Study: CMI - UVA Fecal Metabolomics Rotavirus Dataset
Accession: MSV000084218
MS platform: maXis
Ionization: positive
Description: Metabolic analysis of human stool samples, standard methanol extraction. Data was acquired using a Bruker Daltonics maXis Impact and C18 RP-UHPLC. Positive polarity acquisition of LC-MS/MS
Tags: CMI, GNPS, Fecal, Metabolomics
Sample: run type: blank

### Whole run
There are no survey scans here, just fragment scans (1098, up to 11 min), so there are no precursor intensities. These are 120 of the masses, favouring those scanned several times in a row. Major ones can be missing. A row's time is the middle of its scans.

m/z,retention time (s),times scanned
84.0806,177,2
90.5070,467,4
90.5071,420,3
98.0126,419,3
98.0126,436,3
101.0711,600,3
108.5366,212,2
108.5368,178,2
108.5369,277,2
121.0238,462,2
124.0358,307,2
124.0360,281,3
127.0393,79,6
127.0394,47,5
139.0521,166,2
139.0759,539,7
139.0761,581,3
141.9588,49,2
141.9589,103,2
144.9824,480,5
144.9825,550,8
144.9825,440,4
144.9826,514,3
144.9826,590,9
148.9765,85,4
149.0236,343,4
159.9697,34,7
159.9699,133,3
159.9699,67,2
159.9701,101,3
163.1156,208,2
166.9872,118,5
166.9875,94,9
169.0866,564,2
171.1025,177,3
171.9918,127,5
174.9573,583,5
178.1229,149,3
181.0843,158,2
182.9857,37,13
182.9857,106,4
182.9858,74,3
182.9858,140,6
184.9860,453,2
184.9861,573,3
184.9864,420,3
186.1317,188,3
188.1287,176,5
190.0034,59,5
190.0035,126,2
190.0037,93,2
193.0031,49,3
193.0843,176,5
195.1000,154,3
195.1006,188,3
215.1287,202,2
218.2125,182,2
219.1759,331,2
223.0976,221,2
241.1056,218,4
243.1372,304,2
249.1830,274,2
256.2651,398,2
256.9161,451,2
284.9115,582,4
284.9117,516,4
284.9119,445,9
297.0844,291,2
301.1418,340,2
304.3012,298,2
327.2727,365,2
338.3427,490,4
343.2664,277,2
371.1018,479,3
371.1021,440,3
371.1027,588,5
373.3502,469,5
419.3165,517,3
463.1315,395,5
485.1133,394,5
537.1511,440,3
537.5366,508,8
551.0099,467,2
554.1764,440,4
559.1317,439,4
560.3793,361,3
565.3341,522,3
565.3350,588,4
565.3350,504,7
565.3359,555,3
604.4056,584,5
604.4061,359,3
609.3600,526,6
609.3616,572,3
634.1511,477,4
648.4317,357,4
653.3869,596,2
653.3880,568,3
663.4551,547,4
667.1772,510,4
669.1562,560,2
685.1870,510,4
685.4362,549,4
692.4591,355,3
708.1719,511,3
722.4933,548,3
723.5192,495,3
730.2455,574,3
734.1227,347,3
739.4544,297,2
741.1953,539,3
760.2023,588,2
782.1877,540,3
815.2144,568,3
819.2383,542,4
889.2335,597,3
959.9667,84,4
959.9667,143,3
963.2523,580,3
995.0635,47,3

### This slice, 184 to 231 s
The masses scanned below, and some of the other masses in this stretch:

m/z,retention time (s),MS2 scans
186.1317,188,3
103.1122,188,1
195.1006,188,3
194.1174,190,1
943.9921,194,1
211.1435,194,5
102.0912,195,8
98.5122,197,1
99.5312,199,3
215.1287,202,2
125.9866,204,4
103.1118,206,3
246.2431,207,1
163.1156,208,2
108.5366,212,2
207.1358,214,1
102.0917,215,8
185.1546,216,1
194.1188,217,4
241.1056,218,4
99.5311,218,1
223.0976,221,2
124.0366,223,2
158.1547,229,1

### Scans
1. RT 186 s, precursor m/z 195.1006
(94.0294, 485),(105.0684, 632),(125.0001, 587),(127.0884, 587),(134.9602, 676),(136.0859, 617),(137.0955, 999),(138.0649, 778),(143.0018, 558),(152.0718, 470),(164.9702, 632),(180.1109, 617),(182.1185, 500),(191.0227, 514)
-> Small ions: 152.0718 C8H10NO2+.

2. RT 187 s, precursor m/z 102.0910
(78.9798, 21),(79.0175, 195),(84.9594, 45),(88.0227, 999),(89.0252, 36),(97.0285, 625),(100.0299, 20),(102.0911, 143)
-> Tentative composition C5H12NO+. The call may need more than this one scan. Some main peaks are unassigned, so the spectrum may be mixed.

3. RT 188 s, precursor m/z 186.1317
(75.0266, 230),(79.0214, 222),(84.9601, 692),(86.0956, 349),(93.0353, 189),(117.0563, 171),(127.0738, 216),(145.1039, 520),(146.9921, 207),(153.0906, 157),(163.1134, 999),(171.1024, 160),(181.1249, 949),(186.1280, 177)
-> Not annotated.

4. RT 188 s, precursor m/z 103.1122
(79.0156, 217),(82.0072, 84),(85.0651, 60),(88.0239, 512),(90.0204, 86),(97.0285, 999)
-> Ion formula C6H15O+; adduct and structure open. A better scan would help confirm this. Some main peaks are unassigned, so the spectrum may be mixed.

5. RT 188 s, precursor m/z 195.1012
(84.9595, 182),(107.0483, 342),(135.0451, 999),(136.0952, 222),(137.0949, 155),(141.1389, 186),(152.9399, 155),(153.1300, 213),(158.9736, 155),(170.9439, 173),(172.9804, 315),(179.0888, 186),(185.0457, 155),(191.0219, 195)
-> Unknown.

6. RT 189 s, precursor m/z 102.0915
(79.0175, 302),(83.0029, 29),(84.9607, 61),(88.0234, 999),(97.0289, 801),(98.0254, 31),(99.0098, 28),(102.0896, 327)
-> Tentative composition C5H12NO+. The call may need more than this one scan. Some main peaks are unassigned, so the spectrum may be mixed.

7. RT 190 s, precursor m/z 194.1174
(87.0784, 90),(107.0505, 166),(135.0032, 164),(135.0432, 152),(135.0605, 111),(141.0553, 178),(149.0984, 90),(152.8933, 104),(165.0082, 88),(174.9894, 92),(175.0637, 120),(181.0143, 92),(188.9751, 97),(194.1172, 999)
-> Tentative composition C11H16NO2+. A better scan would help confirm this.

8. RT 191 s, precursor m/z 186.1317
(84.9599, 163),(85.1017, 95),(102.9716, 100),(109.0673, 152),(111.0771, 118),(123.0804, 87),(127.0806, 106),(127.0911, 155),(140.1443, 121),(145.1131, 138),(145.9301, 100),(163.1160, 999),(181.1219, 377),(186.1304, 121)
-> Small ions: 140.1443 C9H18N+, 85.1017 C6H13+.

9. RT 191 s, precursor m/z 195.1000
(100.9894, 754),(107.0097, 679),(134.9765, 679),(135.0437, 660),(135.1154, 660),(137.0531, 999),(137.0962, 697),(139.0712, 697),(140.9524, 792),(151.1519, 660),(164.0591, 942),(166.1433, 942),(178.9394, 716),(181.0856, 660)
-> Ion formula C9H16NaO3+; adduct and structure open. Another ion of the same compound would help confirm this.

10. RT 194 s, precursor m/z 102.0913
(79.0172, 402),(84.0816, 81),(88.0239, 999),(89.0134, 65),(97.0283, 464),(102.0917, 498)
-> Tentative composition C5H12NO+. May be an in-source fragment. Some main peaks are unassigned, so the spectrum may be mixed.

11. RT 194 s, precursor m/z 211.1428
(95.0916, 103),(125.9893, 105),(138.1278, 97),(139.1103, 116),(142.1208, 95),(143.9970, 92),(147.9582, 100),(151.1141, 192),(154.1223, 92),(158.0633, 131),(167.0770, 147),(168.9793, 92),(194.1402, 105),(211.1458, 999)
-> Small ions: 138.1278 C9H16N+.

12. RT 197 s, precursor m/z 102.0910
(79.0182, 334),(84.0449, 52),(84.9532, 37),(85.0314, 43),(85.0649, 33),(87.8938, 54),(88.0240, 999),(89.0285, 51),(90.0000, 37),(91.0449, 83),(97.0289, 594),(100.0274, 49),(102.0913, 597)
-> Tentative composition C5H12NO+. May be an in-source fragment. Some main peaks are unassigned, so the spectrum may be mixed.

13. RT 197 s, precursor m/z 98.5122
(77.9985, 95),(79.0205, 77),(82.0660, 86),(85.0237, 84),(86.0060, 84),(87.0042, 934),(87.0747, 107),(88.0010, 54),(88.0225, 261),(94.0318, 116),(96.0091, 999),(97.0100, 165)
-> No annotation.

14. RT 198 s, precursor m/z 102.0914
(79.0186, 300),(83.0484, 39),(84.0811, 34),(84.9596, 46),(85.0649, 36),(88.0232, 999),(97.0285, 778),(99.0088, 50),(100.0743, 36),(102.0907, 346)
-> Tentative composition C5H12NO+. May be an in-source fragment. Some main peaks are unassigned, so the spectrum may be mixed.

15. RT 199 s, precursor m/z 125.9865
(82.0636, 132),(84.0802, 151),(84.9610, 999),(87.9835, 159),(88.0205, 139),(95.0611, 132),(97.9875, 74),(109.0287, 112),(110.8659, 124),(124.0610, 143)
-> No confident match or formula.

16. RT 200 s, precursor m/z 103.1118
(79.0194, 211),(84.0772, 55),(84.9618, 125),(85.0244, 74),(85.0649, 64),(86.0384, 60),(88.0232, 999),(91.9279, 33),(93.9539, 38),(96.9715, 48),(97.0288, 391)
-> Ion formula C6H15O+; adduct and structure open. A better scan would help confirm this. Some main peaks are unassigned, so the spectrum may be mixed.

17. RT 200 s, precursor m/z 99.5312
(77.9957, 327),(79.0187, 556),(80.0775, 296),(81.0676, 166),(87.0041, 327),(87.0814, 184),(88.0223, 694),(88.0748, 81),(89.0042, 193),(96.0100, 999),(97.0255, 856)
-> Unknown.

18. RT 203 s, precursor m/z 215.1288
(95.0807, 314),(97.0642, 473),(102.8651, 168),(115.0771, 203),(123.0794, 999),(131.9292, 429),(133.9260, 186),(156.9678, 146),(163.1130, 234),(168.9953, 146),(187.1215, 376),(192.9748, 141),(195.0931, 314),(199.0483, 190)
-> Small ions: 163.1130 C11H15O+.

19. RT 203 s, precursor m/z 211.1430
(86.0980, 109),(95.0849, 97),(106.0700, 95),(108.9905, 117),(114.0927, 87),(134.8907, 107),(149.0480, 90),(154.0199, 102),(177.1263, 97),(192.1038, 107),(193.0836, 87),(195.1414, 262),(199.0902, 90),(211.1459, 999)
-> Small ions: 95.0849 C7H11+.

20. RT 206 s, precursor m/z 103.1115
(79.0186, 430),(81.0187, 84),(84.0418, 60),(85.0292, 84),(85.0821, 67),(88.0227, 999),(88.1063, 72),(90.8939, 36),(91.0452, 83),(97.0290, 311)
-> Ion formula C6H15O+; adduct and structure open. A better scan would help confirm this. Some main peaks are unassigned, so the spectrum may be mixed.

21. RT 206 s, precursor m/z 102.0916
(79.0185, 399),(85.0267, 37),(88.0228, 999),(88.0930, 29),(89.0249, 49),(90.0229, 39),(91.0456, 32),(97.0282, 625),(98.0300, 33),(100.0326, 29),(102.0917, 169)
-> Tentative composition C5H12NO+. The call may need more than this one scan. Some main peaks are unassigned, so the spectrum may be mixed.

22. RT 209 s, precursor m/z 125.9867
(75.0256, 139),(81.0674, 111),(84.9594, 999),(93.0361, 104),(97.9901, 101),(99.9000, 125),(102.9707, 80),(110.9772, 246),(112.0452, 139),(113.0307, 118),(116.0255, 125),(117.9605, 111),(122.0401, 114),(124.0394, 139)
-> Likely inorganic or metal-containing ion. A better scan would help confirm this.

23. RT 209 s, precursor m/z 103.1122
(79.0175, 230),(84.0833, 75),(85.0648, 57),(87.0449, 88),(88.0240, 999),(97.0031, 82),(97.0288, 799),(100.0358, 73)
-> Likely formula C6H14O ([M+H]+, ion C6H15O+). Some main peaks are unassigned, so the spectrum may be mixed.

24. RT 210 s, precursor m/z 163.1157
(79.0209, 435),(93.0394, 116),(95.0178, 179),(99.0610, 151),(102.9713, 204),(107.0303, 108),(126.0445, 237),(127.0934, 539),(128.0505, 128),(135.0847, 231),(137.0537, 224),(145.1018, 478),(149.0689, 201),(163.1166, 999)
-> Tentative composition C8H19OS+. The call may need more than this one scan.

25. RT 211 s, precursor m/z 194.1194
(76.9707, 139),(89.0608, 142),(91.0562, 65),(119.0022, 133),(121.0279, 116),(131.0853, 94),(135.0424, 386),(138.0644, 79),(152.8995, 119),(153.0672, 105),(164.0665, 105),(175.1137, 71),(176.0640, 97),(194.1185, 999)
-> Tentative composition C11H16NO2+. A better scan would help confirm this.

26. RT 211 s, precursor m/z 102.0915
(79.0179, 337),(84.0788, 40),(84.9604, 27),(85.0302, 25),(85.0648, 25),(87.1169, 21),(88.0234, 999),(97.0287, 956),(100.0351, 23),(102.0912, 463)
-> Tentative composition C5H12NO+. The call may need more than this one scan. Some main peaks are unassigned, so the spectrum may be mixed.

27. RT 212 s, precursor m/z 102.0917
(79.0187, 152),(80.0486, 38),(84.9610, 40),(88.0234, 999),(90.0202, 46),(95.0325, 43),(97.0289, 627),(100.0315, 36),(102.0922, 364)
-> No confident match or formula.

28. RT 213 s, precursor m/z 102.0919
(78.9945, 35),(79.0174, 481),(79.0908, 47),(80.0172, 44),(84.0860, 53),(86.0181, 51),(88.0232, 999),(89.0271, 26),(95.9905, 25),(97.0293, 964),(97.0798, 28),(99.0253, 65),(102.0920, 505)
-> Not annotated.

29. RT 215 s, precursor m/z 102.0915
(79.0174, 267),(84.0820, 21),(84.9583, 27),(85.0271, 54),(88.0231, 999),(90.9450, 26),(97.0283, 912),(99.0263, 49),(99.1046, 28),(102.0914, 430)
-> Tentative composition C5H12NO+. The call may need more than this one scan. Some main peaks are unassigned, so the spectrum may be mixed.

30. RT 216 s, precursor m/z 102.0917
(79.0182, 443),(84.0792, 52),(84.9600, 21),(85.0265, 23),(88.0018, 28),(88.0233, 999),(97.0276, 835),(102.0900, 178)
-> Tentative composition C5H12NO+. May be an in-source fragment. Some main peaks are unassigned, so the spectrum may be mixed.

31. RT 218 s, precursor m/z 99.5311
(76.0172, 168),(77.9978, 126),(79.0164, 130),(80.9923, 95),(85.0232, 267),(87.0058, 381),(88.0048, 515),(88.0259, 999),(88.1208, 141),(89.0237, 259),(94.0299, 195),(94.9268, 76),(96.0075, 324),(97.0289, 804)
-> No confident match or formula.

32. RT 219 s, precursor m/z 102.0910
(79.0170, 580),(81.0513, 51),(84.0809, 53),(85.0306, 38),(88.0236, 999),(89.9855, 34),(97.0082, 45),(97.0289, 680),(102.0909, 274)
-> Tentative composition C5H12NO+. May be an in-source fragment. Some main peaks are unassigned, so the spectrum may be mixed.

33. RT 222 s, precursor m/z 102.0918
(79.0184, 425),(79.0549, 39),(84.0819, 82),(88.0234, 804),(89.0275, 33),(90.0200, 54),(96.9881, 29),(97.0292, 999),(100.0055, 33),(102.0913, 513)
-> Tentative composition C5H12NO+. The call may need more than this one scan. Some main peaks are unassigned, so the spectrum may be mixed.

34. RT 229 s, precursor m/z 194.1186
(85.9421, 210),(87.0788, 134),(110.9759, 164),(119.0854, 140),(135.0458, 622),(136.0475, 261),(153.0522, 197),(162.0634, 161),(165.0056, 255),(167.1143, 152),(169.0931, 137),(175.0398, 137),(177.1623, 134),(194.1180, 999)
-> Tentative composition C11H16NO2+. Some main peaks are unassigned, so the spectrum may be mixed.

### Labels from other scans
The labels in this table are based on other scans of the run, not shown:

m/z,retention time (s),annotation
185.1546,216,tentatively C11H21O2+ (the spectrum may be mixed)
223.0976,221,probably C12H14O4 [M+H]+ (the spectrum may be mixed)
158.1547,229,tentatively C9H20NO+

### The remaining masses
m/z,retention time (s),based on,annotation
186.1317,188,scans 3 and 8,unassigned
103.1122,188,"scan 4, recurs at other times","probably C6H15O+ (the spectrum may be mixed) (perhaps background, or a peak's tail)"
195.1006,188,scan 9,probably C9H16NaO3+
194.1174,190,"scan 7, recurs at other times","tentatively C11H16NO2+ (perhaps background, or a peak's tail)"
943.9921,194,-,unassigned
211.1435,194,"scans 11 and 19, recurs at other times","unassigned (perhaps background, or a peak's tail)"
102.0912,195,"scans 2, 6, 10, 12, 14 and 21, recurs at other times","tentatively C5H12NO+ (the spectrum may be mixed) (perhaps background, or a peak's tail)"
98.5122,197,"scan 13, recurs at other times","unassigned (perhaps background, or a peak's tail)"
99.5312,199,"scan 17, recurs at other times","unassigned (perhaps background, or a peak's tail)"
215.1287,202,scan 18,unassigned
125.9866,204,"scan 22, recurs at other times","probably an inorganic or metal-containing ion (perhaps background, or a peak's tail)"
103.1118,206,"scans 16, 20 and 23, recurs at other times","probably C6H14O [M+H]+ (the spectrum may be mixed) (perhaps background, or a peak's tail)"
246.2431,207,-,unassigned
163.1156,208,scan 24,tentatively C8H19OS+
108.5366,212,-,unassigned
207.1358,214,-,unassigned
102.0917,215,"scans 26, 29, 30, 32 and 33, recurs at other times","tentatively C5H12NO+ (the spectrum may be mixed) (perhaps background, or a peak's tail)"
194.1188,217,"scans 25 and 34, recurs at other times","tentatively C11H16NO2+ (perhaps background, or a peak's tail)"
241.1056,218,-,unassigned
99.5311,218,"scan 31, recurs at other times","unassigned (perhaps background, or a peak's tail)"
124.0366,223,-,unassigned